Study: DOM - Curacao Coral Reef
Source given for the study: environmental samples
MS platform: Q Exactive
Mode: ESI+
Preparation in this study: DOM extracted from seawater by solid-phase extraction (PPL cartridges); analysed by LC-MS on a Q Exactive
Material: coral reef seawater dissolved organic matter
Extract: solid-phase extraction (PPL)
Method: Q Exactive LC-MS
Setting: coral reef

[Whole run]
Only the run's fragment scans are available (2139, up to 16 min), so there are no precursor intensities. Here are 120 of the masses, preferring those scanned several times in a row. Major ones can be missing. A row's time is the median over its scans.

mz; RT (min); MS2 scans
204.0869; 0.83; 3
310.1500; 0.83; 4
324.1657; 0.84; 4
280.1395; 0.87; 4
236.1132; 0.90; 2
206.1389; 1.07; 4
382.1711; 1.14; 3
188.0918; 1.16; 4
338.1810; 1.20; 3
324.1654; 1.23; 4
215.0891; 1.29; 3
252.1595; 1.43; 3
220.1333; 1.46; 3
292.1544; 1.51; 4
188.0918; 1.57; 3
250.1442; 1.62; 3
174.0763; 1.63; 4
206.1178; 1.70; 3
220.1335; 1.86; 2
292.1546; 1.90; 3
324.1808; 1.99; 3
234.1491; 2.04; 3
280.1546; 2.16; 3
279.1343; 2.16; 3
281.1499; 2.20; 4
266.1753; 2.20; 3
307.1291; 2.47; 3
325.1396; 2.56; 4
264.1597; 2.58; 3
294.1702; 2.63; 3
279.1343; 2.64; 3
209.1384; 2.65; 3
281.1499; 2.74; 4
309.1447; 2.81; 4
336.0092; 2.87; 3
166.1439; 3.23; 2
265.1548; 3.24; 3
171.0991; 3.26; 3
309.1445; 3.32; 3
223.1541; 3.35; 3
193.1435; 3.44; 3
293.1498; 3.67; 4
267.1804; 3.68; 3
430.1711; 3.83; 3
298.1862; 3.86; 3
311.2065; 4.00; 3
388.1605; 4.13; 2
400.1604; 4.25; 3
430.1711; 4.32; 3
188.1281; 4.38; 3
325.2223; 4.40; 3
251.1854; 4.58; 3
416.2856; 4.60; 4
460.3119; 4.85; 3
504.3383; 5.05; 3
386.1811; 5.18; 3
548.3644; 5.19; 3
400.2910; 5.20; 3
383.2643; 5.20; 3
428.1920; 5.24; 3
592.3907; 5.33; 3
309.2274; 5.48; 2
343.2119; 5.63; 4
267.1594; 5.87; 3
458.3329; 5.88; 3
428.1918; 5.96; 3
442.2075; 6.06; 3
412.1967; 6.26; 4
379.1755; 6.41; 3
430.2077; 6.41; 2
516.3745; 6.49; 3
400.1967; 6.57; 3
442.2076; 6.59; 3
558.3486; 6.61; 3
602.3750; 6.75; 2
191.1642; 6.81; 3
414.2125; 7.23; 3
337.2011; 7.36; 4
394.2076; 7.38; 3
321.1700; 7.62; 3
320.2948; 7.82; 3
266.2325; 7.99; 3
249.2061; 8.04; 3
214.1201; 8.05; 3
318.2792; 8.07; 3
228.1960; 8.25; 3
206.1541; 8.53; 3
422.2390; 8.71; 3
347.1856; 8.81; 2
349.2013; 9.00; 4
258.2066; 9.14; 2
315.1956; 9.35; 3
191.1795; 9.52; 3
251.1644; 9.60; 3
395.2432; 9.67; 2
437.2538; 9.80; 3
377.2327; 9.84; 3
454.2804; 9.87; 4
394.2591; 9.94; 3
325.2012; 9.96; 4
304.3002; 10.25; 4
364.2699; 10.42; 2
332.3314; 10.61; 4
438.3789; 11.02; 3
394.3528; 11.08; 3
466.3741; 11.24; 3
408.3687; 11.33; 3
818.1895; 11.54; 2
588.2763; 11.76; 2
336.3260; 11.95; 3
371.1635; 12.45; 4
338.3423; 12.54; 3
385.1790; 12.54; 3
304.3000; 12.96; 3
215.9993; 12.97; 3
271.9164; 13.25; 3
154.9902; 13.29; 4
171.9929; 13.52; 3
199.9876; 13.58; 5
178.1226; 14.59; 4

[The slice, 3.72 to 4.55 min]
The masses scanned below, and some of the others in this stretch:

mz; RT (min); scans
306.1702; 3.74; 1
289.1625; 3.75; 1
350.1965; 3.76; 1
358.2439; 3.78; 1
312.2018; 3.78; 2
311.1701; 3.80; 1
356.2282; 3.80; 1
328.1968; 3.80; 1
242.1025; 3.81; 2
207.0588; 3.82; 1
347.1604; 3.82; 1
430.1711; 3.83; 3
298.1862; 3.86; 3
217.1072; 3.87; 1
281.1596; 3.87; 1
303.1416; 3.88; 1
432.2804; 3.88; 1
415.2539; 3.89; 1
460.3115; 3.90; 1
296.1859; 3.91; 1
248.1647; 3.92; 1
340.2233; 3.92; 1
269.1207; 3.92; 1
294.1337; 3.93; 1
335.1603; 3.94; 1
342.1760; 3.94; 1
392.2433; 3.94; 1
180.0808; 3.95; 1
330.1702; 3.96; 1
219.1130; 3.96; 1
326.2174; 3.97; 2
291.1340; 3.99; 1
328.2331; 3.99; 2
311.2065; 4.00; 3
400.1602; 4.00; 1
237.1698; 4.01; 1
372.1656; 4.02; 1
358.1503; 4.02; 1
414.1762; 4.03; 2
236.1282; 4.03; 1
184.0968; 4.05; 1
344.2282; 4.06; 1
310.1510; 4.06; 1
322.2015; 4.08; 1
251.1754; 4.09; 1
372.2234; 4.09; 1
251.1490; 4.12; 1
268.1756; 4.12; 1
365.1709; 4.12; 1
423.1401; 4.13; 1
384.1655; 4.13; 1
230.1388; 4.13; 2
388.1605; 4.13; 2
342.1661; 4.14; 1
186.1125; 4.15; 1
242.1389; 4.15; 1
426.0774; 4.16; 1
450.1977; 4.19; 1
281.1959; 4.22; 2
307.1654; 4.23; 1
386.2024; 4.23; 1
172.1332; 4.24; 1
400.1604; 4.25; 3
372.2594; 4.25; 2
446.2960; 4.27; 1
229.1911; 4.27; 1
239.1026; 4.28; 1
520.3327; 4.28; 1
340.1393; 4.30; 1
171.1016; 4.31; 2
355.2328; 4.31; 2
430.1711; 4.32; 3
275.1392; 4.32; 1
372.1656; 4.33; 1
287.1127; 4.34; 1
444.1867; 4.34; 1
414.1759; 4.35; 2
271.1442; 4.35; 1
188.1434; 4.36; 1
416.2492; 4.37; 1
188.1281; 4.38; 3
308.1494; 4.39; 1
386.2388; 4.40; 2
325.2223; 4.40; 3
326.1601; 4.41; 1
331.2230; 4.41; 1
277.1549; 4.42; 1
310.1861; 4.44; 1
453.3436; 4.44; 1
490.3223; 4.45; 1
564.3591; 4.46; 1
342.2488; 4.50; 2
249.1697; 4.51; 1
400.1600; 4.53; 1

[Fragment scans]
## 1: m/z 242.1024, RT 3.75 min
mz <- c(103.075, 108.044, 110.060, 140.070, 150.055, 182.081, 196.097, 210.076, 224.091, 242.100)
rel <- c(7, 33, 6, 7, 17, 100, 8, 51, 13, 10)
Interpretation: Likely formula C11H15NO5 ([M+H]+, ion C11H16NO5+).
Assigned peaks:
103.075: C5H11O2+
108.044: C6H6NO+
110.060: C6H8NO+
140.070: C7H10NO2+
150.055: C8H8NO2+ (loss of C3H8O3)
182.081: C9H12NO3+ (loss of C2H4O2)
196.097: C10H14NO3+ (loss of CH2O2)
210.076: C10H12NO4+ (loss of CH4O)
224.091: C11H14NO4+ (loss of H2O)
242.100: precursor

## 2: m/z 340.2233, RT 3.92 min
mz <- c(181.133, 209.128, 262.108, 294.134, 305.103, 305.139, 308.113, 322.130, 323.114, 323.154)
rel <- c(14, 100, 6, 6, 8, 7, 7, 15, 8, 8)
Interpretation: Likely formula C17H29N3O4 ([M+H]+, ion C17H30N3O4+).
Assigned peaks:
181.133: C10H17N2O+
209.128: C11H17N2O2+

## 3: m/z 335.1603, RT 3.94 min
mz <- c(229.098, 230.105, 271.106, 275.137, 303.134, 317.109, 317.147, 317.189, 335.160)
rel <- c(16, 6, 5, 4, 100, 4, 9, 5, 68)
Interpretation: Ion formula C17H23N2O5+; adduct and structure open.
Assigned peaks:
303.134: C16H19N2O4+ (loss of CH4O)
335.160: precursor

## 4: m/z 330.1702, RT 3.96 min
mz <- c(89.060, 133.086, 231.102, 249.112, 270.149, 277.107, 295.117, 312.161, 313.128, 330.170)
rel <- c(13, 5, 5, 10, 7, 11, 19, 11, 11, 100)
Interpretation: Best ion formula, uncertain: C19H24NO4+.

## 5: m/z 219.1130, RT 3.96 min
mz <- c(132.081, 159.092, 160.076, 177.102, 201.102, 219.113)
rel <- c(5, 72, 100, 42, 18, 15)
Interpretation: Likely formula C12H14N2O2 ([M+H]+, ion C12H15N2O2+).
Assigned peaks:
132.081: C9H10N+ (loss of C3H5NO2)
159.092: C10H11N2+ (loss of C2H4O2)
160.076: C10H10NO+ (loss of C2H5NO)
177.102: C10H13N2O+ (loss of C2H2O)
201.102: C12H13N2O+ (loss of H2O)
219.113: precursor
Ranked candidates for C12H14N2O2 [M+H]+:
N-Acetylserotonin, CC(=O)NCCc1c[nH]c2ccc(O)cc12: 0.11
3a-acetoxyl-1,2,3,3a,8,8a-hexahydropyrrolo-[2,3-b]indol, CC(=O)OC12CCNC1Nc1ccccc12: 0.03
not listed: 0.86

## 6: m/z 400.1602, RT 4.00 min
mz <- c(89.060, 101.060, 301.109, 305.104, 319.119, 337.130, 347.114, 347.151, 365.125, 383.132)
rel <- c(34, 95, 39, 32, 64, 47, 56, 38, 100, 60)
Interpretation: Ion formula C18H26NO9+; adduct and structure open. A better scan would help confirm this.

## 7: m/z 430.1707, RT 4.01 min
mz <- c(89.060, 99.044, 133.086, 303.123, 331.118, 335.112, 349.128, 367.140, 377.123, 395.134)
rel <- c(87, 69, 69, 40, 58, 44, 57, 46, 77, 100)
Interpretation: Ion formula C19H28NO10+; adduct and structure open.
Assigned peaks:
89.060: C4H9O2+
99.044: C5H7O2+
133.086: C6H13O3+
303.123: C17H19O5+
331.118: C18H19O6+
335.112: C17H19O7+
349.128: C18H21O7+
367.140: C18H23O8+ (loss of CH5NO2)
377.123: C19H21O8+ (loss of 2 H2O + NH3)
395.134: C19H23O9+ (loss of H2O + NH3)

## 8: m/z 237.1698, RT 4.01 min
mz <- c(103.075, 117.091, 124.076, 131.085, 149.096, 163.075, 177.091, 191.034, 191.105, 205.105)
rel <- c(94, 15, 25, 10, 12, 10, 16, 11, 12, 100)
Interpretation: By mass alone: 124.076 C7H10NO+, 117.091 C6H13O2+, 103.075 C5H11O2+.

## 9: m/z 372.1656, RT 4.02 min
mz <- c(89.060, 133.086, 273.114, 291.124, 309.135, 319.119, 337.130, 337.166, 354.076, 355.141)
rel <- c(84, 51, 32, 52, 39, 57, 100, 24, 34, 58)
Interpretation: Ion formula C17H26NO8+; adduct and structure open. A better scan would help confirm this.

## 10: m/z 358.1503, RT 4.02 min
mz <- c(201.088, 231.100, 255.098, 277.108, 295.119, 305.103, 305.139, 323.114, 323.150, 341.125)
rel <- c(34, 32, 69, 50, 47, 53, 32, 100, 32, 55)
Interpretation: Likely formula C16H20O8 ([M+NH4]+, ion C16H24NO8+).
Assigned peaks:
295.119: C15H19O6+ (loss of CH5NO2)
305.103: C16H17O6+ (loss of 2 H2O + NH3)
323.114: C16H19O7+ (loss of H2O + NH3)

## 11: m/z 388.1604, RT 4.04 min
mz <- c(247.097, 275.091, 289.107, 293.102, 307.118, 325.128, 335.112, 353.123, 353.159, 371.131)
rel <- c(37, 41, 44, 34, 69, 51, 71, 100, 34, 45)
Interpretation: Ion formula C17H26NO9+; adduct and structure open.
Assigned peaks:
247.097: C14H15O4+
275.091: C15H15O5+
289.107: C16H17O5+
293.102: C15H17O6+
307.118: C16H19O6+
325.128: C16H21O7+ (loss of CH5NO2)
335.112: C17H19O7+ (loss of 2 H2O + NH3)
353.123: C17H21O8+ (loss of H2O + NH3)

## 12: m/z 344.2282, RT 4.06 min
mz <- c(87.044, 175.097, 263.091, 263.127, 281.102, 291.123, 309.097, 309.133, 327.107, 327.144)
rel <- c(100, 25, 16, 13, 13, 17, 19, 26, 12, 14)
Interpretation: Best ion formula, uncertain: C14H34NO8+. Another ion of the same compound would help confirm this.

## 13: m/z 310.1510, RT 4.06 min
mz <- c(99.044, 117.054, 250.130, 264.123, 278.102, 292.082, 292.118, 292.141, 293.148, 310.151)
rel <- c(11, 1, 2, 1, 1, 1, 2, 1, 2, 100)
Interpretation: Best ion formula, uncertain: C12H24NO8+. Another ion of the same compound would help confirm this.
Assigned peaks:
99.044: C5H7O2+
117.054: C5H9O3+
310.151: precursor

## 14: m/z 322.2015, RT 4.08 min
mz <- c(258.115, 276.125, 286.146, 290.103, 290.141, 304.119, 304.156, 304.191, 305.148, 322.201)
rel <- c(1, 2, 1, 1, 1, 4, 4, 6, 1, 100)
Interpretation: Ion formula C18H28NO4+; adduct and structure open.

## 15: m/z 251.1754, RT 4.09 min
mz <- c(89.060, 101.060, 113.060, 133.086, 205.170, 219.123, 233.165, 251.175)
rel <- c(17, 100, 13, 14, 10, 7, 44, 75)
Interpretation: Likely formula C14H22N2O2 ([M+H]+, ion C14H23N2O2+).
Assigned peaks:
101.060: C5H9O2+
113.060: C6H9O2+
205.170: C13H21N2+ (loss of CH2O2)
233.165: C14H21N2O+ (loss of H2O)
251.175: precursor
Ranked candidates for C14H22N2O2 [M+H]+:
CC(C)(Cc1ncc(C2CCCCC2)[nH]1)C(=O)O: 0.28
not listed: 0.72

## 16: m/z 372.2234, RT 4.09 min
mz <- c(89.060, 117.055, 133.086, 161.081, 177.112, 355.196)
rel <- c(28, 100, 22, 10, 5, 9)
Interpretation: Likely COC(=O)COCCOCCOCCOCCOCCOCCO (C15H30O9, [M+NH4]+).
Assigned peaks:
89.060: C4H9O2+ (*CCOCCO)
117.055: C5H9O3+
133.086: C6H13O3+ (*CCOCCOCCO)
161.081: C7H13O4+
177.112: C8H17O4+ (*CCOCCOCCOCCO)
355.196: C15H31O9+ (loss of NH3)
Ranked candidates for C15H30O9 [M+NH4]+:
COC(=O)COCCOCCOCCOCCOCCOCCO: 0.73
O=C(O)CCOCCOCCOCCOCCOCCOCCO: 0.05
not listed: 0.22

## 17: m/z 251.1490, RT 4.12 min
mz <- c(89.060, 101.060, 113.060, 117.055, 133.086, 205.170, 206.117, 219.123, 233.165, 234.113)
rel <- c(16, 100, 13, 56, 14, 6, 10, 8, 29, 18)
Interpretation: Likely formula C11H22O6 ([M+H]+, ion C11H23O6+).
Assigned peaks:
89.060: C4H9O2+
101.060: C5H9O2+
113.060: C6H9O2+
117.055: C5H9O3+
133.086: C6H13O3+
219.123: C10H19O5+ (loss of CH4O)

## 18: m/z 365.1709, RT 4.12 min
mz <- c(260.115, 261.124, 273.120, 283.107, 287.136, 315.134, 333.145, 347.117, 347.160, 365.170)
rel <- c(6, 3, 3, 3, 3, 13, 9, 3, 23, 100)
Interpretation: Likely formula C18H24N2O6 ([M+H]+, ion C18H25N2O6+).
Assigned peaks:
260.115: C14H16N2O3+•
261.124: C14H17N2O3+
273.120: C12H19NO6+•
283.107: C16H15N2O3+
287.136: C13H21NO6+•
315.134: C17H19N2O4+
333.145: C17H21N2O5+ (loss of CH4O)
347.160: C18H23N2O5+ (loss of H2O)
365.170: precursor

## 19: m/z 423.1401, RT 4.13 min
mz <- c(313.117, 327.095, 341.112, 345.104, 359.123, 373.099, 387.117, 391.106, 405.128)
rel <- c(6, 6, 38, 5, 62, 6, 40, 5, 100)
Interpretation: Candidate ion formulas, none certain: C19H22F2N4O3P+, score 0.10. Mass differences fit CH2O2 + H2O to 359.123.

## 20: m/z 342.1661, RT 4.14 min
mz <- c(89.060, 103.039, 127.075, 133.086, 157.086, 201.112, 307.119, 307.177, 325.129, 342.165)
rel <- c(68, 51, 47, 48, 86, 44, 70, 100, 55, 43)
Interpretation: By mass alone: 157.086 C8H13O3+, 133.086 C6H13O3+, 127.075 C7H11O2+, 103.039 C4H7O3+, 89.060 C4H9O2+. Commonly read as 133.086 (polyethylene glycol unit), 89.060 (polyethylene glycol unit), though other structures fit.

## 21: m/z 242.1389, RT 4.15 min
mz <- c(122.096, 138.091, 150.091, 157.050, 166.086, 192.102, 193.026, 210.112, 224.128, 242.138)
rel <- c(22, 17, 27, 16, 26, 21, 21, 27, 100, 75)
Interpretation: Likely formula C12H19NO4 ([M+H]+, ion C12H20NO4+).
Assigned peaks:
122.096: C8H12N+
138.091: C8H12NO+
150.091: C9H12NO+ (loss of C3H8O3)
157.050: C7H9O4+ (loss of C5H11N)
166.086: C9H12NO2+ (loss of C3H8O2)
192.102: C11H14NO2+
210.112: C11H16NO3+ (loss of CH4O)
224.128: C12H18NO3+ (loss of H2O)
242.138: precursor

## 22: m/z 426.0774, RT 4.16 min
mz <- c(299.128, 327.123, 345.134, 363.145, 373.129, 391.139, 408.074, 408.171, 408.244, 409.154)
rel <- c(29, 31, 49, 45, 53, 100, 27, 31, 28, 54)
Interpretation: Not annotated.

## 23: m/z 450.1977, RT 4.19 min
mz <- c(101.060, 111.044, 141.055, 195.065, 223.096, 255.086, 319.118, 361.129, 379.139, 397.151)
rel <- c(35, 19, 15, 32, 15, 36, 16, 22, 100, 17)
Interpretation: Ion C19H32NO11+; neutral C19H28O11, RDBE 6; structure open.
Assigned peaks:
101.060: C5H9O2+
111.044: C6H7O2+
141.055: C7H9O3+
195.065: C10H11O4+
223.096: C12H15O4+
255.086: C12H15O6+
319.118: C17H19O6+
361.129: C19H21O7+
379.139: C19H23O8+

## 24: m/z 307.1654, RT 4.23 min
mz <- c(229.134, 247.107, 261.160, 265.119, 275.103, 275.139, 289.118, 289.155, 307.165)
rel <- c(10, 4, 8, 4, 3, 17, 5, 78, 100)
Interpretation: Likely formula C16H22N2O4 ([M+H]+, ion C16H23N2O4+).
Assigned peaks:
229.134: C14H17N2O+ (loss of C2H6O3)
247.107: C13H15N2O3+ (loss of C3H8O)
261.160: C15H21N2O2+ (loss of CH2O2)
265.119: C13H17N2O4+ (loss of C3H6)
275.139: C15H19N2O3+ (loss of CH4O)
289.155: C16H21N2O3+ (loss of H2O)
307.165: precursor

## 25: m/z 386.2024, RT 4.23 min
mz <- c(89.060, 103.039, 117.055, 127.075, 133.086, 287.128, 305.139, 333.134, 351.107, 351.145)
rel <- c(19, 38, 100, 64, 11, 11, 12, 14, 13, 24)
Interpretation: Best ion formula, uncertain: C15H32NO10+.
Assigned peaks:
89.060: C4H9O2+
103.039: C4H7O3+
117.055: C5H9O3+
127.075: C7H11O2+
133.086: C6H13O3+

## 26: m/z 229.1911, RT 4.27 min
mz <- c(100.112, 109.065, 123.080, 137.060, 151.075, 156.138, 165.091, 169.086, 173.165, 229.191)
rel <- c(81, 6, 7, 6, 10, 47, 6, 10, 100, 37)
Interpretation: Tentatively N-[6-(propanoylamino)hexyl]propanamide, CCC(=O)NCCCCCCNC(=O)CC (C12H24N2O2, [M+H]+).
Assigned peaks:
100.112: C6H14N+
109.065: C7H9O+
123.080: C8H11O+
156.138: C9H18NO+ (loss of C3H7NO)
173.165: C9H21N2O+ (loss of C3H4O)
229.191: precursor
Ranked candidates for C12H24N2O2 [M+H]+:
N-[6-(propanoylamino)hexyl]propanamide, CCC(=O)NCCCCCCNC(=O)CC: 0.53
not listed: 0.47

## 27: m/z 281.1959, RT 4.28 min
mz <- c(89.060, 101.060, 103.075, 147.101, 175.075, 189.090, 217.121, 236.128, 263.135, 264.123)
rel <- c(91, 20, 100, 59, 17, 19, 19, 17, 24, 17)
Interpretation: Candidate ion formulas, none certain: C13H29O6+, score 0.23. By mass alone: 147.101 C7H15O3+, 103.075 C5H11O2+, 89.060 C4H9O2+. Commonly read as 89.060 (polyethylene glycol unit), though other structures fit.

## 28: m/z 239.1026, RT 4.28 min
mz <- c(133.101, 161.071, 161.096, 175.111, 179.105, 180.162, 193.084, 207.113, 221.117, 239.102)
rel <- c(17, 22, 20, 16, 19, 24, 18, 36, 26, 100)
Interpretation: Likely formula C11H14N2O4 ([M+H]+, ion C11H15N2O4+).
Assigned peaks:
133.101: C10H13+
161.071: C9H9N2O+ (loss of C2H6O3)
239.102: precursor
Ranked candidates for C11H14N2O4 [M+H]+:
3-[5-(3-methoxy-3-oxopropyl)pyrazin-2-yl]propanoic acid, COC(=O)CCc1cnc(CCC(=O)O)cn1: 0.27
not listed: 0.73

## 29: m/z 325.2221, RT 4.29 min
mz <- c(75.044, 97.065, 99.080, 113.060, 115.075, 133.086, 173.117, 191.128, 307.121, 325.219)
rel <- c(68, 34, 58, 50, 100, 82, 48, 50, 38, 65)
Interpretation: By mass alone: 133.086 C6H13O3+, 115.075 C6H11O2+, 113.060 C6H9O2+, 99.080 C6H11O+, 97.065 C6H9O+, 75.044 C3H7O2+. Commonly read as 133.086 (polyethylene glycol unit), though other structures fit.

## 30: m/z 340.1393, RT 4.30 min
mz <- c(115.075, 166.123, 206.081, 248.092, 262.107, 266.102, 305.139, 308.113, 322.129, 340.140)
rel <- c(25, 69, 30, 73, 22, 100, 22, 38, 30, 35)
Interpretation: Ion formula C16H22NO7+; adduct and structure open.
Assigned peaks:
115.075: C6H11O2+
166.123: C10H16NO+
206.081: C11H12NO3+
248.092: C13H14NO4+ (loss of C3H8O3)
262.107: C14H16NO4+ (loss of C2H6O3)
266.102: C13H16NO5+ (loss of C3H6O2)
308.113: C15H18NO6+ (loss of CH4O)
322.129: C16H20NO6+ (loss of H2O)
340.140: precursor

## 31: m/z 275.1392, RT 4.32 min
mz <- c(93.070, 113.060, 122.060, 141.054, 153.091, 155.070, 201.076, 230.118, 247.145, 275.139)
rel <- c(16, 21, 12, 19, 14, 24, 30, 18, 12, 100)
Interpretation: Best ion formula, uncertain: C15H19N2O3+.
Assigned peaks:
93.070: C7H9+
113.060: C6H9O2+
122.060: C7H8NO+
141.054: C7H9O3+
153.091: C9H13O2+
155.070: C8H11O3+
230.118: C14H16NO2+ (loss of CH3NO)
275.139: precursor

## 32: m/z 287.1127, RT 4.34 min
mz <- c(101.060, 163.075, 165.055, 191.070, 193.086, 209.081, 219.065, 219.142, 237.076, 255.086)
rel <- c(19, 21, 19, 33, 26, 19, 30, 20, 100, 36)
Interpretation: Likely formula C13H18O7 ([M+H]+, ion C13H19O7+).
Assigned peaks:
101.060: C5H9O2+
163.075: C10H11O2+
165.055: C9H9O3+
191.070: C11H11O3+
193.086: C11H13O3+ (loss of C2H6O4)
209.081: C11H13O4+ (loss of C2H6O3)
219.065: C12H11O4+
237.076: C12H13O5+
255.086: C12H15O6+ (loss of CH4O)

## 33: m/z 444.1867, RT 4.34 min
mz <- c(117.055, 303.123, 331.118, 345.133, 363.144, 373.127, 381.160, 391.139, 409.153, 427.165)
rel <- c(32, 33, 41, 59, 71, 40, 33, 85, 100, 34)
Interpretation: Likely formula C20H26O10 ([M+NH4]+, ion C20H30NO10+).
Assigned peaks:
117.055: C5H9O3+
303.123: C17H19O5+
331.118: C18H19O6+
345.133: C19H21O6+
363.144: C19H23O7+
373.127: C20H21O7+
391.139: C20H23O8+ (loss of 2 H2O + NH3)

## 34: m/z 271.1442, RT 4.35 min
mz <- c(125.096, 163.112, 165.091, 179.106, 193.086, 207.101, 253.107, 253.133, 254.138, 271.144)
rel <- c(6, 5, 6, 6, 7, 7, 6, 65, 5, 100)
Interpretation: Best ion formula, uncertain: C16H19N2O2+.
Assigned peaks:
125.096: C8H13O+
163.112: C11H15O+
165.091: C10H13O2+
179.106: C11H15O2+ (loss of C5H4N2)
253.133: C16H17N2O+ (loss of H2O)
271.144: precursor

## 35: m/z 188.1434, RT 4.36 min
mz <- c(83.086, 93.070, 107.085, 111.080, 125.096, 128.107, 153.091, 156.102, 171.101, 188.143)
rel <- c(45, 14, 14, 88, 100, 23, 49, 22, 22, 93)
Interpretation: By mass alone: 107.085 C8H11+, 93.070 C7H9+, 83.086 C6H11+.

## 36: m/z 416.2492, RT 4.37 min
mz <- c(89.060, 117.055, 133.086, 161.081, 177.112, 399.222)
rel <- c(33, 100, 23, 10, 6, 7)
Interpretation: Tentatively COC(=O)COCCOCCOCCOCCOCCOCCOCCO or a related isomer (C17H34O10, [M+NH4]+).
Assigned peaks:
89.060: C4H9O2+
117.055: C5H9O3+
133.086: C6H13O3+
161.081: C7H13O4+
177.112: C8H17O4+
399.222: C17H35O10+ (loss of NH3)
Ranked candidates for C17H34O10 [M+NH4]+:
COC(=O)COCCOCCOCCOCCOCCOCCOCCO: 0.38
not listed: 0.62

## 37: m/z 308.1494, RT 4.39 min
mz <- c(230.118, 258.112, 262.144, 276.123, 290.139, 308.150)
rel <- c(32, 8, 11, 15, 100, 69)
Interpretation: Ion formula C16H22NO5+; adduct and structure open.
Assigned peaks:
230.118: C14H16NO2+ (loss of C2H6O3)
258.112: C15H16NO3+
262.144: C15H20NO3+ (loss of CH2O2)
276.123: C15H18NO4+ (loss of CH4O)
290.139: C16H20NO4+ (loss of H2O)
308.150: precursor

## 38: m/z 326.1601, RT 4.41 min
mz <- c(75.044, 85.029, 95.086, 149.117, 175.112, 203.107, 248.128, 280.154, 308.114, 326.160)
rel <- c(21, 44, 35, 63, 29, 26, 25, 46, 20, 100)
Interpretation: Ion formula C16H24NO6+; adduct and structure open.
Assigned peaks:
75.044: C3H7O2+
85.029: C4H5O2+
95.086: C7H11+
149.117: C7H17O3+
175.112: C12H15O+
203.107: C13H15O2+
248.128: C14H18NO3+ (loss of C2H6O3)
280.154: C15H22NO4+ (loss of CH2O2)
326.160: precursor

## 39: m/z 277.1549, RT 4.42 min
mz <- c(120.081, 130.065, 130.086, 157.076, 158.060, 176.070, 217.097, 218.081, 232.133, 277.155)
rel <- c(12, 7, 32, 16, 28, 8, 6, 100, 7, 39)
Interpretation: Likely formula C15H20N2O3 ([M+H]+, ion C15H21N2O3+).
Assigned peaks:
120.081: C8H10N+
130.065: C9H8N+
130.086: C6H12NO2+
157.076: C10H9N2+
158.060: C10H8NO+
176.070: C10H10NO2+
217.097: C12H13N2O2+ (loss of C3H8O)
218.081: C12H12NO3+ (loss of C3H9N)
232.133: C14H18NO2+ (loss of CH3NO)
277.155: precursor

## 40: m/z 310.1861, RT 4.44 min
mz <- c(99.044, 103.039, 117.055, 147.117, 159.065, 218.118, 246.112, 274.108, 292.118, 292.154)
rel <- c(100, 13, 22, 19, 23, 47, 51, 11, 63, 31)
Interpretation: By mass alone: 117.055 C5H9O3+, 103.039 C4H7O3+, 99.044 C5H7O2+.

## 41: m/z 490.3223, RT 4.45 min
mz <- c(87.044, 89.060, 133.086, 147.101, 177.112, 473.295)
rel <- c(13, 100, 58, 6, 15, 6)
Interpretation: Likely COCCOCCOCCOCCOCCOCCOCCOCCOCCOCCO (C21H44O11, [M+NH4]+).
Assigned peaks:
87.044: C4H7O2+
89.060: C4H9O2+
133.086: C6H13O3+
147.101: C7H15O3+ (*CCOCCOCCOC)
177.112: C8H17O4+
473.295: C21H45O11+ (loss of NH3)
Ranked candidates for C21H44O11 [M+NH4]+:
COCCOCCOCCOCCOCCOCCOCCOCCOCCOCCO: 0.73
not listed: 0.27

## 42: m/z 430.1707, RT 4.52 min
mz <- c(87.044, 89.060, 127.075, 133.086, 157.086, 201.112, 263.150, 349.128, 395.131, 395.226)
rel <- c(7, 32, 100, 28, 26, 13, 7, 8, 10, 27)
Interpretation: Likely formula C19H24O10 ([M+NH4]+, ion C19H28NO10+).
Assigned peaks:
87.044: C4H7O2+
89.060: C4H9O2+
127.075: C7H11O2+
133.086: C6H13O3+
157.086: C8H13O3+
201.112: C10H17O4+
263.150: C12H23O6+
349.128: C18H21O7+

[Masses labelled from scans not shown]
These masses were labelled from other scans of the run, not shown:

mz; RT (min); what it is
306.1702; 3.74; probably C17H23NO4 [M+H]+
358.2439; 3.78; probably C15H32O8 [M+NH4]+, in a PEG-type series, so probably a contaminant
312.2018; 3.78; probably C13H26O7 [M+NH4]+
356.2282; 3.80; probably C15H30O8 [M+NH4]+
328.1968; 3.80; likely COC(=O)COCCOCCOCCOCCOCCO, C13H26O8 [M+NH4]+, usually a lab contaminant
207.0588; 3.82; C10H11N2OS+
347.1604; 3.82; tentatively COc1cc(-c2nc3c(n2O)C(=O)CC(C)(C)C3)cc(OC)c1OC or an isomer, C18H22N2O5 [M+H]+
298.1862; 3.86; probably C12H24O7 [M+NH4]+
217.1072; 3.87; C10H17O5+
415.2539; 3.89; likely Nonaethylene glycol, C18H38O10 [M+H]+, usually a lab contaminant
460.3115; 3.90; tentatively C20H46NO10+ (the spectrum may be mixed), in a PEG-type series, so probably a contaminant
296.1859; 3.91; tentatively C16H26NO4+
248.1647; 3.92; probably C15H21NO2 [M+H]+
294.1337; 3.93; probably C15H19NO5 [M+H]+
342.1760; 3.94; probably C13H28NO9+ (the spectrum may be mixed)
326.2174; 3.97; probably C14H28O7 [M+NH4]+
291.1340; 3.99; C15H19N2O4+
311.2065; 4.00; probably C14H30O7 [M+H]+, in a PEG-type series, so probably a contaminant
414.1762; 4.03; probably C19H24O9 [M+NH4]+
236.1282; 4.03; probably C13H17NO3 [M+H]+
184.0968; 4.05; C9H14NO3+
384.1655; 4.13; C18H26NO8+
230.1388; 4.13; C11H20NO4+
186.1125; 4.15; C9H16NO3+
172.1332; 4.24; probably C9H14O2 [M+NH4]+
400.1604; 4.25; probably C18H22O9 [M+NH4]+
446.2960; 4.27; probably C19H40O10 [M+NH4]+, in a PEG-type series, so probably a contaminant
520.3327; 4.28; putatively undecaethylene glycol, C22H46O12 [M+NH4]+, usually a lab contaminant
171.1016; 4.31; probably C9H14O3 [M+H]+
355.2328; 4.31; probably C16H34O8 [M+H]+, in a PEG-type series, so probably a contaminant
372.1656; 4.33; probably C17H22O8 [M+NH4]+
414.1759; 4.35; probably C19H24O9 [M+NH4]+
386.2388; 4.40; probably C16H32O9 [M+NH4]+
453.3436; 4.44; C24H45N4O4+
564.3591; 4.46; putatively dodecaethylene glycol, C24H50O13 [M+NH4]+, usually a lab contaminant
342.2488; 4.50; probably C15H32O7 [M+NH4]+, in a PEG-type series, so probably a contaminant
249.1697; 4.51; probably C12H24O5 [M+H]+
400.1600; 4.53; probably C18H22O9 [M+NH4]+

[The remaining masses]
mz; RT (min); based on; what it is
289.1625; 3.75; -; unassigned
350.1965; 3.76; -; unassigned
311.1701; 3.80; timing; probably [M+H]+ of the molecule that gives 328.1968 (likely COC(=O)COCCOCCOCCOCCOCCO), usually a lab contaminant
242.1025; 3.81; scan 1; probably C11H15NO5 [M+H]+
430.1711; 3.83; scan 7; C19H28NO10+
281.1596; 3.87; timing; probably [M+H]+ of the molecule that gives 298.1862 (C12H24O7)
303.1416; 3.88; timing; probably [M+Na]+ of the molecule that gives 298.1862 (C12H24O7)
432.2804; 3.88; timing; probably [M+NH4]+ of the molecule that gives 415.2539 (likely Nonaethylene glycol), usually a lab contaminant
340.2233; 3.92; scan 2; probably C17H29N3O4 [M+H]+
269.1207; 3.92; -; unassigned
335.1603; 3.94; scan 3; C17H23N2O5+
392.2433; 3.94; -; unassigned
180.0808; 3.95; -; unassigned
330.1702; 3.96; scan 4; tentatively C19H24NO4+
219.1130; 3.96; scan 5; probably C12H14N2O2 [M+H]+
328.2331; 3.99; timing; probably [M+NH4]+ of the molecule that gives 311.2065 (C14H30O7), in a PEG-type series, so probably a contaminant
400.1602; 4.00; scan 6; probably C18H26NO9+
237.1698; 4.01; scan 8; unassigned
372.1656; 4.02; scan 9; probably C17H26NO8+
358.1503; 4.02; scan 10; probably C16H20O8 [M+NH4]+
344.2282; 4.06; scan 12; tentatively C14H34NO8+, in a PEG-type series, so probably a contaminant
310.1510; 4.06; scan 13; tentatively C12H24NO8+
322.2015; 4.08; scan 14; probably C18H28NO4+
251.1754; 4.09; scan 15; probably C14H22N2O2 [M+H]+
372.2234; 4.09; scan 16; likely COC(=O)COCCOCCOCCOCCOCCOCCO, C15H30O9 [M+NH4]+, usually a lab contaminant
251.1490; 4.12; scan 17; probably C11H22O6 [M+H]+
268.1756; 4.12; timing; probably [M+NH4]+ of the molecule that gives 251.1490 (C11H22O6)
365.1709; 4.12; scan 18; probably C18H24N2O6 [M+H]+
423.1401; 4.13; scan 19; unassigned
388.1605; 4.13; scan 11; C17H26NO9+
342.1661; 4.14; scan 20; unassigned
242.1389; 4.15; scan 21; probably C12H19NO4 [M+H]+
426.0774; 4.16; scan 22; unassigned
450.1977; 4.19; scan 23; C19H32NO11+
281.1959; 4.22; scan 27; unassigned
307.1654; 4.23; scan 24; probably C16H22N2O4 [M+H]+
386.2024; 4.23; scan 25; tentatively C15H32NO10+
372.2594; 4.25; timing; probably [M+NH4]+ of the molecule that gives 355.2328 (C16H34O8), in a PEG-type series, so probably a contaminant
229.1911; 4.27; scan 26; tentatively N-[6-(propanoylamino)hexyl]propanamide, C12H24N2O2 [M+H]+
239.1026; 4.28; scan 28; probably C11H14N2O4 [M+H]+
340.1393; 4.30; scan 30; C16H22NO7+
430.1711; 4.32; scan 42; probably C19H24O10 [M+NH4]+
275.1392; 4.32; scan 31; tentatively C15H19N2O3+
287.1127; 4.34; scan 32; probably C13H18O7 [M+H]+
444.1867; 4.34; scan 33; probably C20H26O10 [M+NH4]+
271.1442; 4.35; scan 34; tentatively C16H19N2O2+
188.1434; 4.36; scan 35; unassigned
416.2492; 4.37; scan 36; tentatively COC(=O)COCCOCCOCCOCCOCCOCCOCCO or an isomer, C17H34O10 [M+NH4]+, usually a lab contaminant
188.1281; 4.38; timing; probably [M+NH4]+ of the molecule that gives 171.1016 (C9H14O3)
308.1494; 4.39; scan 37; C16H22NO5+
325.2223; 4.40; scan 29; unassigned
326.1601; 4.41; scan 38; C16H24NO6+
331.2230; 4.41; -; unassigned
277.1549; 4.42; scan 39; probably C15H20N2O3 [M+H]+
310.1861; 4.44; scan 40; unassigned
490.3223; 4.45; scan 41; likely COCCOCCOCCOCCOCCOCCOCCOCCOCCOCCO, C21H44O11 [M+NH4]+, usually a lab contaminant

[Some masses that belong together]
- At 3.80 min, 2 masses probably come from one molecule, likely COC(=O)COCCOCCOCCOCCOCCO (C13H26O8), usually a lab contaminant: 328.1968 [M+NH4]+ and 311.1701 [M+H]+.
- At 3.86 min, 3 masses probably come from one molecule, C12H24O7: 298.1862 [M+NH4]+, 281.1596 [M+H]+ and 303.1416 [M+Na]+.
- At 3.89 min, 2 masses probably come from one molecule, likely Nonaethylene glycol (C18H38O10), usually a lab contaminant: 415.2539 [M+H]+ and 432.2804 [M+NH4]+.
- At 4.00 min, 2 masses probably come from one molecule, C14H30O7, in a PEG-type series, so probably a contaminant: 311.2065 [M+H]+ and 328.2331 [M+NH4]+.
- At 4.12 min, 2 masses probably come from one molecule, C11H22O6: 251.1490 [M+H]+ and 268.1756 [M+NH4]+.
- At 4.31 min, 2 masses probably come from one molecule, C9H14O3: 171.1016 [M+H]+ and 188.1281 [M+NH4]+.
- At 4.31 min, 2 masses probably come from one molecule, C16H34O8, in a PEG-type series, so probably a contaminant: 355.2328 [M+H]+ and 372.2594 [M+NH4]+.